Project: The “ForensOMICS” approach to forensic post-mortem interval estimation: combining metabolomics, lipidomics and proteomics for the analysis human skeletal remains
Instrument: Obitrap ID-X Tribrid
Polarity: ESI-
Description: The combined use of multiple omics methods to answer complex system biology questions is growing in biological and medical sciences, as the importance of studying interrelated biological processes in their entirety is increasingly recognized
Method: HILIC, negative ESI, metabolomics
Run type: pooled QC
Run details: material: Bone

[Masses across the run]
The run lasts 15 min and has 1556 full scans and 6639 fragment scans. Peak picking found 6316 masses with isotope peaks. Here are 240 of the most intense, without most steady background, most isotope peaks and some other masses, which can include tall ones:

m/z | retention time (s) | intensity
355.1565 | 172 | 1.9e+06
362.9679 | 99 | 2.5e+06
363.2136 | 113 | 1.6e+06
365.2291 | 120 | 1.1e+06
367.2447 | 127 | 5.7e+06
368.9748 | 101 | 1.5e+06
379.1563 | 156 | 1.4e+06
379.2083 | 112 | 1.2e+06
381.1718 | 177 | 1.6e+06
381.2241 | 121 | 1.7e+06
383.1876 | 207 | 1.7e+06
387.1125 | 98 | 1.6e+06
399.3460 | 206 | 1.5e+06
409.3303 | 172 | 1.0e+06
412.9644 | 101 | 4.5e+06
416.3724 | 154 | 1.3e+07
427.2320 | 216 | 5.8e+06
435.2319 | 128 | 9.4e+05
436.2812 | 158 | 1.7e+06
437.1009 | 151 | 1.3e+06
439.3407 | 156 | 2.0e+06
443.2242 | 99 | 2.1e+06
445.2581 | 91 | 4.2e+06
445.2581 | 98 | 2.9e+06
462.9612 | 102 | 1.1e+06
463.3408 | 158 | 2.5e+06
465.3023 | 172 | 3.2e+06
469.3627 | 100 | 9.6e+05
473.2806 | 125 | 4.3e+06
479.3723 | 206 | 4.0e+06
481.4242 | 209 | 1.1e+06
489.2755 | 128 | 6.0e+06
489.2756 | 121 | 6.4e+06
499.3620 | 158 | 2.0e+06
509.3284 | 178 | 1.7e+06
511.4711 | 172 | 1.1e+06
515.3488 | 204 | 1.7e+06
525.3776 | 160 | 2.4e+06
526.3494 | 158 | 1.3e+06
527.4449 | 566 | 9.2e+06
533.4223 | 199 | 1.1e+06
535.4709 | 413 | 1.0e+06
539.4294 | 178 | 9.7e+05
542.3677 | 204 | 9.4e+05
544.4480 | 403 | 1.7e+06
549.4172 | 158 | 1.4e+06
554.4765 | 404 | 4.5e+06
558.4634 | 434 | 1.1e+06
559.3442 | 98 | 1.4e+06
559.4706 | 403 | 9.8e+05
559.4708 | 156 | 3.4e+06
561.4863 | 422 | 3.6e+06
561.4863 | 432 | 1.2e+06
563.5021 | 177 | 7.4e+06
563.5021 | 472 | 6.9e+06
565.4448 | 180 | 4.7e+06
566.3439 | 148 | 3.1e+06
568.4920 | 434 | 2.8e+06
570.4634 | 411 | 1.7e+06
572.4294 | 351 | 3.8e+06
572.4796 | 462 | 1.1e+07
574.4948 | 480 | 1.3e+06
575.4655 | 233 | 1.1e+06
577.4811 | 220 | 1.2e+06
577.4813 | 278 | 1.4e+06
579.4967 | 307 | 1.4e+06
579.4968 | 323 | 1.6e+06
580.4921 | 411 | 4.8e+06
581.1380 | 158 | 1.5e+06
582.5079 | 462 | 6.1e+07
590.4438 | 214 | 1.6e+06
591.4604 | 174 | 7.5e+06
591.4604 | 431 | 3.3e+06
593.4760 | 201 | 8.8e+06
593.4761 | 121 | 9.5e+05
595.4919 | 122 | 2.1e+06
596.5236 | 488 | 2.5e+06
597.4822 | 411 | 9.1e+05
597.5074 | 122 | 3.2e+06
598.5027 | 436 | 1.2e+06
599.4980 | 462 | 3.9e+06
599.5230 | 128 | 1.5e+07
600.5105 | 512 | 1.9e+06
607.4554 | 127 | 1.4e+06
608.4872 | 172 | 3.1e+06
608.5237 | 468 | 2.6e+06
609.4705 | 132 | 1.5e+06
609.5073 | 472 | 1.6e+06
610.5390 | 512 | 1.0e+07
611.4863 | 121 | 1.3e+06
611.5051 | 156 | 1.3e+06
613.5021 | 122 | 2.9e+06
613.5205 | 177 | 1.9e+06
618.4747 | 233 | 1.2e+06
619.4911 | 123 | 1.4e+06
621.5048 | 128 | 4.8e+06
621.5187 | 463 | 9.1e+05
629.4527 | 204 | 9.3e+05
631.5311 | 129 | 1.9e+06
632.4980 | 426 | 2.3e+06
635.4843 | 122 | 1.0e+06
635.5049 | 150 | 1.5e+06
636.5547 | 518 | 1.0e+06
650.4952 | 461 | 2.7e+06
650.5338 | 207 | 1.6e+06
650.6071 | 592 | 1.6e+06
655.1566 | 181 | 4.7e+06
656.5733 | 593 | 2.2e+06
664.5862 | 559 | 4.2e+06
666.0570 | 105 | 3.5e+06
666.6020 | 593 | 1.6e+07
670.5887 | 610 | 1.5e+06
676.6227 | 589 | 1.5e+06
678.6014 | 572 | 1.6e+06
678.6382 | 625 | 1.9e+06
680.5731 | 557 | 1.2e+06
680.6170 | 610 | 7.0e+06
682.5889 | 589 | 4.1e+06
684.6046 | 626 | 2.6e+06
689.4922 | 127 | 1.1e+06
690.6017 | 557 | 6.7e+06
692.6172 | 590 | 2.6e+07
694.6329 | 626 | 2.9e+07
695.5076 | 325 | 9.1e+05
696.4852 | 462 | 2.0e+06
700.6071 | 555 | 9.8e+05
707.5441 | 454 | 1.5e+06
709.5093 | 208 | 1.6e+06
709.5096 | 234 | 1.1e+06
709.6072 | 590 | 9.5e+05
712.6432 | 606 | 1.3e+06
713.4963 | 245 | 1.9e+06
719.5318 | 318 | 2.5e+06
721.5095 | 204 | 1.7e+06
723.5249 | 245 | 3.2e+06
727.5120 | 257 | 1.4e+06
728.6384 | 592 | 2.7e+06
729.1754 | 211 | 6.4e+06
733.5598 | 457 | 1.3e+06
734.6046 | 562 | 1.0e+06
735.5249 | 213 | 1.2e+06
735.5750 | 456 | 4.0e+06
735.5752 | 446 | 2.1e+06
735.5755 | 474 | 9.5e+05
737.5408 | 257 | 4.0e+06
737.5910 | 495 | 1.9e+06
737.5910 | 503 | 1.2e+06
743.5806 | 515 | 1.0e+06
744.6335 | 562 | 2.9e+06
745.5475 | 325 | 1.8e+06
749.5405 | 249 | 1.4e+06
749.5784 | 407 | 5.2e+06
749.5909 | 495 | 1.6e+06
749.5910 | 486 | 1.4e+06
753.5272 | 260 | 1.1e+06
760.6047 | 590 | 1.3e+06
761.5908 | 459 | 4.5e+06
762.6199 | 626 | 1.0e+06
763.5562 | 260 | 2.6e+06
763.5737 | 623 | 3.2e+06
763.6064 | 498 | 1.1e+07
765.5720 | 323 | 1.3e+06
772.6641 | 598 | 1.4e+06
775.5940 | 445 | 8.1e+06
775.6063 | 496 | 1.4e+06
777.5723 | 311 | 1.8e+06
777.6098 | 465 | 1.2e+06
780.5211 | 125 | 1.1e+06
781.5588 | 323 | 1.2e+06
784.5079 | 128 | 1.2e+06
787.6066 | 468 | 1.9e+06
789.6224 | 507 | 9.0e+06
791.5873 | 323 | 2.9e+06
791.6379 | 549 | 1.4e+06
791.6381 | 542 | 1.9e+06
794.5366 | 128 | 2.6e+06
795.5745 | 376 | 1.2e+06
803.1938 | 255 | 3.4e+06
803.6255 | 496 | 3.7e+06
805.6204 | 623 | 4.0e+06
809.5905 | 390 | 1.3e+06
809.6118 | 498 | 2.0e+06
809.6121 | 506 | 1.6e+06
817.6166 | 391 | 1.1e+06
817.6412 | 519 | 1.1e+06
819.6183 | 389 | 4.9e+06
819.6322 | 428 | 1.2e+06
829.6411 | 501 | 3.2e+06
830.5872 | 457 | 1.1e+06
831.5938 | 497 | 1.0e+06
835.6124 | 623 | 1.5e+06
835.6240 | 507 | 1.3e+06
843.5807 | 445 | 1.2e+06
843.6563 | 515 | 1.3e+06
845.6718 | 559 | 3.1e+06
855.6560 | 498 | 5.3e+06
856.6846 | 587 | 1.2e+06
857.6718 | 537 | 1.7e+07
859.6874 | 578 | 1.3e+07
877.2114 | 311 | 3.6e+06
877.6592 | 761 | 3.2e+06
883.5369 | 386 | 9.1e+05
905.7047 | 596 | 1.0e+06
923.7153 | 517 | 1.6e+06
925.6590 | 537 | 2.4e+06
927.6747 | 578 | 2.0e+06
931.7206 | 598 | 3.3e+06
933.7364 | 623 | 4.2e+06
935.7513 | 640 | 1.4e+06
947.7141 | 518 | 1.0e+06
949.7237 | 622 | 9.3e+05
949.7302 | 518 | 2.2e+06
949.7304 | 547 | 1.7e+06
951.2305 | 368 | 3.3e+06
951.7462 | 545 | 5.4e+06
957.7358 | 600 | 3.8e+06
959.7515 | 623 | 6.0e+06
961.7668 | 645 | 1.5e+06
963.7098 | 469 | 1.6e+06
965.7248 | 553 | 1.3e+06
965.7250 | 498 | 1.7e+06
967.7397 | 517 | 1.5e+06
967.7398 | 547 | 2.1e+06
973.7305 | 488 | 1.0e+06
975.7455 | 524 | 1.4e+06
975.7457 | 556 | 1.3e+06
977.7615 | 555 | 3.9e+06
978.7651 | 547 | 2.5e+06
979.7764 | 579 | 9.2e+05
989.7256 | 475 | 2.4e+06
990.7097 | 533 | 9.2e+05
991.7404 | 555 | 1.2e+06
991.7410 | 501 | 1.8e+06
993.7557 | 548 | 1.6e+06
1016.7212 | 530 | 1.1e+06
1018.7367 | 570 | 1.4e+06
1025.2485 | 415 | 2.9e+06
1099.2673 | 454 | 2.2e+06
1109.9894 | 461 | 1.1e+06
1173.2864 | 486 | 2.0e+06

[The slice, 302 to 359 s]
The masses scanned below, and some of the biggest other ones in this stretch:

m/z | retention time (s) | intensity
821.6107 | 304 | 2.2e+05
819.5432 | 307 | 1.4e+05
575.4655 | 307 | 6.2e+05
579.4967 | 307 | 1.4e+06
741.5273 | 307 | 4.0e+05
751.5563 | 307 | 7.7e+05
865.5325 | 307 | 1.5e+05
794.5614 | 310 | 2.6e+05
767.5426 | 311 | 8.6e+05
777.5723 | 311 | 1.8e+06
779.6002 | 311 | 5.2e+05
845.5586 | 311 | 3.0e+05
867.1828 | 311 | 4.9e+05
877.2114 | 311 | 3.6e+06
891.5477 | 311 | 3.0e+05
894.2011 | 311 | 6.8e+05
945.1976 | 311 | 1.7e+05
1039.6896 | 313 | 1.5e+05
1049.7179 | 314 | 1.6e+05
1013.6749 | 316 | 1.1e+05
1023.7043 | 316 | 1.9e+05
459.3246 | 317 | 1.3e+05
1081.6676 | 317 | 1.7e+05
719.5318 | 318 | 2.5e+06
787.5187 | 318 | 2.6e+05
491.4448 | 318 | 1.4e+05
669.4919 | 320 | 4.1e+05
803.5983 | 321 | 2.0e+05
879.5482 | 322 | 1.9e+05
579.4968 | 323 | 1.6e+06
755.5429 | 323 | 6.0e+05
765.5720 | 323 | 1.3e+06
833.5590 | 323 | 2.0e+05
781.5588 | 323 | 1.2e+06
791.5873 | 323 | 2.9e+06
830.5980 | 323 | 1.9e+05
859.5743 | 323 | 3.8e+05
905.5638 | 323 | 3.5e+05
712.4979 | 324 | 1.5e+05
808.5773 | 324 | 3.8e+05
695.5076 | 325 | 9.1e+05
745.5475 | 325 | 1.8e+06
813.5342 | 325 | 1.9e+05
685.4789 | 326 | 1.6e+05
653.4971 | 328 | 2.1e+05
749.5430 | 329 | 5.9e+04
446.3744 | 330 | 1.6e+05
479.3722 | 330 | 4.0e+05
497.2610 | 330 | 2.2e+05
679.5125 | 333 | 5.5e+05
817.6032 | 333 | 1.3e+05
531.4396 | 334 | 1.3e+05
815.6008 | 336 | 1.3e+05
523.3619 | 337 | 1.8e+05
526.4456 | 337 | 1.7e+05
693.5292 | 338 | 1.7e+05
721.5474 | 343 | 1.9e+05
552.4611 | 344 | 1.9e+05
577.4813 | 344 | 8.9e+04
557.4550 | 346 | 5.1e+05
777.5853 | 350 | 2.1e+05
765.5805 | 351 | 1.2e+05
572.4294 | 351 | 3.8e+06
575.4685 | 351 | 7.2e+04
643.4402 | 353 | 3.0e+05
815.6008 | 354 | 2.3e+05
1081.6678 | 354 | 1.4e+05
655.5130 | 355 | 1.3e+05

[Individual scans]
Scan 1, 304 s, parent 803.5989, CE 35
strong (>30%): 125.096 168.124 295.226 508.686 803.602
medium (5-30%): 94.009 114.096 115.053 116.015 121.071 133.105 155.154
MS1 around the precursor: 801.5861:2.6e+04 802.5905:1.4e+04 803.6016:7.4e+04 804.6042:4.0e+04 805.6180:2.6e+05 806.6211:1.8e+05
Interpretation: Composition C48H83O9-; not identified further. This scan alone may not settle the call.

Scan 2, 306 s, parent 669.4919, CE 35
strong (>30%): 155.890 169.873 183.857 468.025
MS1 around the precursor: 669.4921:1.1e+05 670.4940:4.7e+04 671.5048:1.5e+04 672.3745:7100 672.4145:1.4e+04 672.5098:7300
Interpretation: Tentative composition C38H69O9-. This ion alone may not settle the call. Some main peaks are unassigned, so the spectrum may be mixed.

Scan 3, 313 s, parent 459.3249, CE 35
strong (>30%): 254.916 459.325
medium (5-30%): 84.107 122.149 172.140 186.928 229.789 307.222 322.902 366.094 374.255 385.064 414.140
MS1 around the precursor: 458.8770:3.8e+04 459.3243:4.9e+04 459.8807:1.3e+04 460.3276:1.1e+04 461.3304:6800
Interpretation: Tentative composition C32H43O2-. This ion alone may not settle the call. The spectrum may be mixed.

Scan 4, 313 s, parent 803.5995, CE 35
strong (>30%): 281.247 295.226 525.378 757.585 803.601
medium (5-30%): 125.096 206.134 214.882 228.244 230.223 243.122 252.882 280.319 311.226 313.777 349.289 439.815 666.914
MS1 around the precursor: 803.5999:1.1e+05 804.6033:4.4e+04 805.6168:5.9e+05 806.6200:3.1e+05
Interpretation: Composition C48H83O9-; not identified further. This scan alone may not settle the call.

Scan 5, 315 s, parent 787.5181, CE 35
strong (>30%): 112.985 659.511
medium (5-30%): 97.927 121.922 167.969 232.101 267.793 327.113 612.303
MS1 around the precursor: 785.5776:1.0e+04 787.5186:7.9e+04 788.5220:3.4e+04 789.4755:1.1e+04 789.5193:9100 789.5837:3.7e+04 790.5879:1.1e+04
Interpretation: Tentative composition C39H77N2NaO10P-. This ion alone may not settle the call. Confidence 0.72.

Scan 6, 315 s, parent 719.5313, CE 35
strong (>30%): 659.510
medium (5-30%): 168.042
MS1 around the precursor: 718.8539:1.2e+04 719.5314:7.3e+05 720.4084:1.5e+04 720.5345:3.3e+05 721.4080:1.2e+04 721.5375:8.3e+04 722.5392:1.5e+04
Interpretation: Assigned product ions: 659.510 C36H72N2O6P-, 168.042 C4H11NO4P-. Tentative composition C38H76N2O8P-. Confidence 0.74.

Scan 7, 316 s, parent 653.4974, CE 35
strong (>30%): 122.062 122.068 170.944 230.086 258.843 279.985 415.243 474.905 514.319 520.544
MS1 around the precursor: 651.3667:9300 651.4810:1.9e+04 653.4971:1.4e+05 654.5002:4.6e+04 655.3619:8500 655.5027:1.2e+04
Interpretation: Tentative composition C38H69O8-. This scan alone may not settle the call. Some main peaks are unassigned, so the spectrum may be mixed.

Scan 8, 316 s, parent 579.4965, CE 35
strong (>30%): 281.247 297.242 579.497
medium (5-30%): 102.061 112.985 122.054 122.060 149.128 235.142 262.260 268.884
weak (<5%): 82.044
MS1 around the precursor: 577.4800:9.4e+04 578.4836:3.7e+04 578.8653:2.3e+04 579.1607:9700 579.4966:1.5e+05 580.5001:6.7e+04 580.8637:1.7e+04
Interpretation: Tentative composition C36H67O5-. Confidence 0.66.

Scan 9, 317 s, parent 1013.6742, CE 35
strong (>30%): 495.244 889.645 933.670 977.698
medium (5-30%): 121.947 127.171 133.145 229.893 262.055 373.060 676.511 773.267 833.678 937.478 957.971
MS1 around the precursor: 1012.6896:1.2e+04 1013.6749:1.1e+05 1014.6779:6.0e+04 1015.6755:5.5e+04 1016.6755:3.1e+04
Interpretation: Neutral losses: HCl to 977.698.

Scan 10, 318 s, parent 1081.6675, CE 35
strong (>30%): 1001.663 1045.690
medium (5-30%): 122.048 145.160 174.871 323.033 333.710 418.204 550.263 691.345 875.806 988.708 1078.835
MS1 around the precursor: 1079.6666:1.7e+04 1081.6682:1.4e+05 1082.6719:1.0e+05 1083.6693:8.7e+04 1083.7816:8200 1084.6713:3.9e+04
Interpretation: Neutral losses: HCl to 1045.690.

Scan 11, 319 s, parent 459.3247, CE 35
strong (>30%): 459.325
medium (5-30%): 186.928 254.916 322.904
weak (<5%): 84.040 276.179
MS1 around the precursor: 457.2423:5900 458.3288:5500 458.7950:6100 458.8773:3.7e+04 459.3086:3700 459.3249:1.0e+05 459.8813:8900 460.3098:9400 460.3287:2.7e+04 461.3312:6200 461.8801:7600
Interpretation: Tentative composition C32H43O2-. This ion alone may not settle the call.

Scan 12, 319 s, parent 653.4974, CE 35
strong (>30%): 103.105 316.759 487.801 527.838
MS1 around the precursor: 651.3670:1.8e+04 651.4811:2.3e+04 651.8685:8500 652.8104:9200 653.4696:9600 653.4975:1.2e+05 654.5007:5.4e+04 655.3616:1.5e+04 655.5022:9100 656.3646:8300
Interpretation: Tentative composition C38H69O8-. This scan alone may not settle the call. Some main peaks are unassigned, so the spectrum may be mixed.

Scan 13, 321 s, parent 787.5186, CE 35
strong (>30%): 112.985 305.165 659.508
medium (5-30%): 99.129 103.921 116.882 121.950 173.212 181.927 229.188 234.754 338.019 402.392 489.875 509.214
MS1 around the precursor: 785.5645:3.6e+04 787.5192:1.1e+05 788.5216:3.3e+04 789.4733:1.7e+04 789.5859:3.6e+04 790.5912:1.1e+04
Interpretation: Tentative composition C39H77N2NaO10P-. This ion alone may not settle the call.

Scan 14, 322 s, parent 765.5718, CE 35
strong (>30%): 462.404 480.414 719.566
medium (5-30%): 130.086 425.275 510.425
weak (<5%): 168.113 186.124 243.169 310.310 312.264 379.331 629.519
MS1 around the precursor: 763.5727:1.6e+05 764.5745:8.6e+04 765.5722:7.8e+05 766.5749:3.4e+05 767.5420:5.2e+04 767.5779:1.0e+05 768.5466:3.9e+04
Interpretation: Tentative composition C42H77N4O8-. Confidence 0.71.

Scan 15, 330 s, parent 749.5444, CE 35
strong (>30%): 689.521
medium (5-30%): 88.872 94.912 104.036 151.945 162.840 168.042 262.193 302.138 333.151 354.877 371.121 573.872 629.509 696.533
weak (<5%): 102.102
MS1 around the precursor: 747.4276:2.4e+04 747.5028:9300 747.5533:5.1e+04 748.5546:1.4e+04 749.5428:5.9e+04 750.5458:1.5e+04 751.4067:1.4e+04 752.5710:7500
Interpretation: Tentative composition C39H78N2O9P-. This scan alone may not settle the call. Confidence 0.81.

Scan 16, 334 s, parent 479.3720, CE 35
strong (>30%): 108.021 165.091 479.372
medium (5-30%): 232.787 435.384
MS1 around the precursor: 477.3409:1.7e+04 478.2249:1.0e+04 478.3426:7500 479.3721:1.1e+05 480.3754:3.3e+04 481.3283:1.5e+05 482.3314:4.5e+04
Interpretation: Peaks explained: 435.384 C28H51O3-, 165.091 C10H13O2-. C29H51O5-; most likely C29H52O5 as [M-H]-. No structure assigned. Confidence 0.99.

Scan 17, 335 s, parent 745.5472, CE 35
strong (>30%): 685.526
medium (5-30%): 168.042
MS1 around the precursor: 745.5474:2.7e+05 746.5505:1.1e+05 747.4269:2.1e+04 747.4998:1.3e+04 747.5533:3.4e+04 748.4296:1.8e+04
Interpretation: Lipid: SM 34:2;O2 (C39H77N2O6P, [M+HCOO]-). Only the total of carbons and double bonds is known.

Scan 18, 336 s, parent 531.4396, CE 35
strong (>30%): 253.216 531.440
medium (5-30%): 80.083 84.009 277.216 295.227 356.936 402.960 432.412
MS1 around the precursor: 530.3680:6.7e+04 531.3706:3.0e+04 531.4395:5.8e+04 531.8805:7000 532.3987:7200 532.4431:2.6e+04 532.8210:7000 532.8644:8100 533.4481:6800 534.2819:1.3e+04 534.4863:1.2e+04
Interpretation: [M-H]- of C34H60O4: FAHFA 18:2/16:1, CCCCCC=CCC=CCCCCCCCC(=O)OC(C=CCCCCCC)CCCCCCC(=O)O, or an isomer much like it. Confidence 0.95. Class: Fatty Acyls.

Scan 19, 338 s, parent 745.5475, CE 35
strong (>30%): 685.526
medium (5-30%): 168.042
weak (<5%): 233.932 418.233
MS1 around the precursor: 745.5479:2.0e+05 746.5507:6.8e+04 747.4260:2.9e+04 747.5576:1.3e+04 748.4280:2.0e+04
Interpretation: [M+HCOO]- of SM 34:2;O2, C39H77N2O6P (rule-based lipid annotation).

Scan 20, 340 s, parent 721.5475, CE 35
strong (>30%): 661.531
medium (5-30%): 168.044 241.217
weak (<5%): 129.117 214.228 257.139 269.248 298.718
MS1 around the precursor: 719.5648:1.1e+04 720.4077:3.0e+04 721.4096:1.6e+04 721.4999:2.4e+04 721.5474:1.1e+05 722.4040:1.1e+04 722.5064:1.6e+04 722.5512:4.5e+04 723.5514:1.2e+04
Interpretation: Fragments are those of a sphingomyelin. Mass fits SM 32:0;O2, C37H77N2O6P, as [M+HCOO]-. Only the total of carbons and double bonds is known.

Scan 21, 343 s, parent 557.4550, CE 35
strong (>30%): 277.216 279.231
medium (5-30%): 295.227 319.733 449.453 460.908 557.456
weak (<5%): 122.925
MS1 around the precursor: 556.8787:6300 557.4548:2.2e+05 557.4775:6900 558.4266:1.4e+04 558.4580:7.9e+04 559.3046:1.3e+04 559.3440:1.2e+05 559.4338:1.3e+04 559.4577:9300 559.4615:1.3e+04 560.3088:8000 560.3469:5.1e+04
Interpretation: Fragments: 295.227 C18H31O3-, 279.231 C18H31O2-, 277.216 C18H29O2-. Composition C36H61O4-; not identified further. Confidence 1.00. Class: Fatty Acyls.

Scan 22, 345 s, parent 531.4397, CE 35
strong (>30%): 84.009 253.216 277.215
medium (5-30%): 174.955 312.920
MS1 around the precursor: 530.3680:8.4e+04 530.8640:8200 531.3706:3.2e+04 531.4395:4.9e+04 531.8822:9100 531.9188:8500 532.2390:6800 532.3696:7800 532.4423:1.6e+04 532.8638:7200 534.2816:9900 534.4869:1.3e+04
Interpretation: Assigned product ions: 277.215 C18H29O2-, 253.216 C16H29O2-. Composition C34H59O4-; not identified further. Confidence 0.98. Class: Fatty Acyls.

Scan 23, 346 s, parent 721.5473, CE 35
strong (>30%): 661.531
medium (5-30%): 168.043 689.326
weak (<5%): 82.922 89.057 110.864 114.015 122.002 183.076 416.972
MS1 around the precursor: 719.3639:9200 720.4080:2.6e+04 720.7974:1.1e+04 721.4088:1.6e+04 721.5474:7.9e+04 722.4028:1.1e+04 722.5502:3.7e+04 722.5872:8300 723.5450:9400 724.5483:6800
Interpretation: [M+HCOO]- of SM 32:0;O2, C37H77N2O6P (rule-based lipid annotation). Only the total of carbons and double bonds is known.

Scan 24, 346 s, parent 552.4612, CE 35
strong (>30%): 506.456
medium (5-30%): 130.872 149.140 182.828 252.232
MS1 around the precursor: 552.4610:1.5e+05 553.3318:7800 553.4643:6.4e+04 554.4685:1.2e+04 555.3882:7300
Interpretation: Fragment formulas: 506.456 C32H60NO3-, 252.232 C16H30NO-. Composition C33H62NO5-; not identified further. Confidence 0.94.

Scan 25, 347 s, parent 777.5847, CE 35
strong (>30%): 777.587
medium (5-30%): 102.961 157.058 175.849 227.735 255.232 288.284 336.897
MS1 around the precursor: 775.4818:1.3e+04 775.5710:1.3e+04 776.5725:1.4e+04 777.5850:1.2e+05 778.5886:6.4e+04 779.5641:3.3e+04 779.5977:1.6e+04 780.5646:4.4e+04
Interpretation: Composition C46H81O9-; not identified further. This scan alone may not settle the call.

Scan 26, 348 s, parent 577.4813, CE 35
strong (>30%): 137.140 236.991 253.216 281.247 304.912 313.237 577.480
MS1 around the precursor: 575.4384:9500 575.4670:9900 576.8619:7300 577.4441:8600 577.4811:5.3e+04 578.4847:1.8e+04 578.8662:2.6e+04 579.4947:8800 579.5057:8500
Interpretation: Tentative composition C36H65O5-. This scan alone may not settle the call. Confidence 0.77.

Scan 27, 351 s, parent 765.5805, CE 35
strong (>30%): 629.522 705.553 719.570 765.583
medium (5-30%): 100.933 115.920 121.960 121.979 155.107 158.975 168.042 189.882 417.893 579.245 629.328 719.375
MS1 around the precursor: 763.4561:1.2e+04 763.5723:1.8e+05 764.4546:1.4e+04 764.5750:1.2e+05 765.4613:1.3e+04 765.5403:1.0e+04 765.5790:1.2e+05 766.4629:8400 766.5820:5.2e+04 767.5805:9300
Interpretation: Neutral losses: CH2O2 to 719.570, C2H4O2 to 705.553.

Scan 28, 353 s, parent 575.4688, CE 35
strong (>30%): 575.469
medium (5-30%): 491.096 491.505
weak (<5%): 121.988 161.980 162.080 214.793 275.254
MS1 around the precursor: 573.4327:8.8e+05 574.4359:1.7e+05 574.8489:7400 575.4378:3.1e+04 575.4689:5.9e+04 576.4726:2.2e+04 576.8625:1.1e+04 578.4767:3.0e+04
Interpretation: Tentative composition C36H63O5-. This ion alone may not settle the call.

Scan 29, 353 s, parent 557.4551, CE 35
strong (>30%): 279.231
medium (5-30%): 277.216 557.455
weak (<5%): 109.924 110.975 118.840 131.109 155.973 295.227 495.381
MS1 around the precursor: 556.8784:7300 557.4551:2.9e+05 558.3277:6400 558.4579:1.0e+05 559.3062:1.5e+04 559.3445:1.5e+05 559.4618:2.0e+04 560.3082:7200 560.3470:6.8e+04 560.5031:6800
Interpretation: Composition C36H61O4-; not identified further. Confidence 1.00. Class: Fatty Acyls.

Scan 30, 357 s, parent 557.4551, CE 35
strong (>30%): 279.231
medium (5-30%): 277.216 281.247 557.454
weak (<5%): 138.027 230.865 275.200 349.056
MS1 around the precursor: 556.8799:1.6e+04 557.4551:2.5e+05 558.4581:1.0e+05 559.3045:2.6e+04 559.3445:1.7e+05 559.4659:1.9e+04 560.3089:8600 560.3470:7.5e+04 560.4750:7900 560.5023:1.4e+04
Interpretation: Assigned ions: 279.231 C18H31O2-, 277.216 C18H29O2-. Composition C36H61O4-; not identified further. Confidence 1.00. Class: Fatty Acyls.

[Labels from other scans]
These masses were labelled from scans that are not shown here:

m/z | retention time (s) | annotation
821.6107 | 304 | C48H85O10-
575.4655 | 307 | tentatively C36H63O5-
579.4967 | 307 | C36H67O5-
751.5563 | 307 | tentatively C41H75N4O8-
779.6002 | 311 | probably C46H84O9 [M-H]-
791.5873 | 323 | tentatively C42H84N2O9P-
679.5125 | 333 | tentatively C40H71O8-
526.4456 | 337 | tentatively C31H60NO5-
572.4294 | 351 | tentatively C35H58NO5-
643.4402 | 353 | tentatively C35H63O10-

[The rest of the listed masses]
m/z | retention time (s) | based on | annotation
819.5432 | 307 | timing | probably [M+HCOO+HCOONa]- of the molecule that gives 751.5563 (tentatively C40H74N4O6)
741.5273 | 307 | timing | probably [M+Cl]- of the molecule that gives 751.5563 (tentatively C40H74N4O6)
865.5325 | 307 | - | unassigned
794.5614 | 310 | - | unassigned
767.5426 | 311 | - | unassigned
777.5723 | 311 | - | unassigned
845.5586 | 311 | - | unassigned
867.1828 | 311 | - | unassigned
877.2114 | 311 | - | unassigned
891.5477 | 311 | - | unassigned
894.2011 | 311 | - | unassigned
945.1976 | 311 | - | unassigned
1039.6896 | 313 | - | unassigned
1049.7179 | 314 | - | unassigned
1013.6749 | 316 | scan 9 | unassigned
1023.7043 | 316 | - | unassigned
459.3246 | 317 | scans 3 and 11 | tentatively C32H43O2- (the spectrum may be mixed)
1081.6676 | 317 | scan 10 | unassigned
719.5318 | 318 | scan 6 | tentatively C38H76N2O8P-
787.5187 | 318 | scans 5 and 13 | tentatively C39H77N2NaO10P-
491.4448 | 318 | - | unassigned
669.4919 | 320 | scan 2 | tentatively C38H69O9- (the spectrum may be mixed)
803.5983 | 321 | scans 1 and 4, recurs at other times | probably C48H83O9- (perhaps background, or a peak's tail)
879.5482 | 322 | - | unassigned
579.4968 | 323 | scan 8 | tentatively C36H67O5-
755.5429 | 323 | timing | probably [M+Cl]- of the molecule that gives 765.5720 (tentatively C41H76N4O6)
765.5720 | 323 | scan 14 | tentatively C42H77N4O8-, which with 755.5429 and 833.5590 fits [M+HCOO]- of C41H76N4O6
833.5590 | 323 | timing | probably [M+HCOO+HCOONa]- of the molecule that gives 765.5720 (tentatively C41H76N4O6)
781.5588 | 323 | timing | probably [M+Cl]- of the molecule that gives 791.5873 (tentatively C41H83N2O7P)
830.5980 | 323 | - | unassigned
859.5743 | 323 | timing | probably [M+HCOO+HCOONa]- of the molecule that gives 791.5873 (tentatively C41H83N2O7P)
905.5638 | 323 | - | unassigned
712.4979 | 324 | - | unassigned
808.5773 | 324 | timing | probably [M+NO3]- of the molecule that gives 791.5873 (tentatively C41H83N2O7P)
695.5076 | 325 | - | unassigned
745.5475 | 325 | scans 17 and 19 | SM 34:2;O2, C39H77N2O6P [M+HCOO]-
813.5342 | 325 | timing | probably [M+HCOO+HCOONa]- of the molecule that gives 745.5475 (SM 34:2;O2)
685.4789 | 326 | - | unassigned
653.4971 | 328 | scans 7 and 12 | tentatively C38H69O8- (the spectrum may be mixed)
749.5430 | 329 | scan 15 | tentatively C39H78N2O9P-
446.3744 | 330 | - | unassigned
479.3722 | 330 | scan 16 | probably C29H52O5 [M-H]-
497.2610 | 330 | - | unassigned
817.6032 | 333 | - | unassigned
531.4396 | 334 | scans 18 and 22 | FAHFA 18:2/16:1 or an isomer, C34H60O4 [M-H]-
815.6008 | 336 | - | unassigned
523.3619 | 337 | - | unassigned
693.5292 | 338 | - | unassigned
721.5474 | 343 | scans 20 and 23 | SM 32:0;O2, C37H77N2O6P [M+HCOO]-
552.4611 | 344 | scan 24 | C33H62NO5-
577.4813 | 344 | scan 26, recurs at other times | tentatively C36H65O5- (perhaps background, or a peak's tail)
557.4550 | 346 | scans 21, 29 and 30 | C36H61O4-
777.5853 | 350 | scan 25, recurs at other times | probably C46H81O9- (perhaps background, or a peak's tail)
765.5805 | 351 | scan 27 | unassigned
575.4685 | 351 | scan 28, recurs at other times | tentatively C36H63O5- (perhaps background, or a peak's tail)
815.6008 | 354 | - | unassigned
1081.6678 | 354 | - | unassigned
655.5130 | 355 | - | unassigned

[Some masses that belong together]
- At 307 s, 3 masses probably come from one molecule, C40H74N4O6: 751.5563 [M+HCOO]-, 741.5273 [M+Cl]- and 819.5432 [M+HCOO+HCOONa]-.
- At 323 s, 3 masses probably come from one molecule, C41H76N4O6: 765.5720 [M+HCOO]-, 755.5429 [M+Cl]- and 833.5590 [M+HCOO+HCOONa]-.
- At 323 s, 4 masses probably come from one molecule, C41H83N2O7P: 791.5873 [M+HCOO]-, 781.5588 [M+Cl]-, 808.5773 [M+NO3]- and 859.5743 [M+HCOO+HCOONa]-.
- At 325 s, 2 masses probably come from one molecule, SM 34:2;O2 (C39H77N2O6P): 745.5475 [M+HCOO]- and 813.5342 [M+HCOO+HCOONa]-.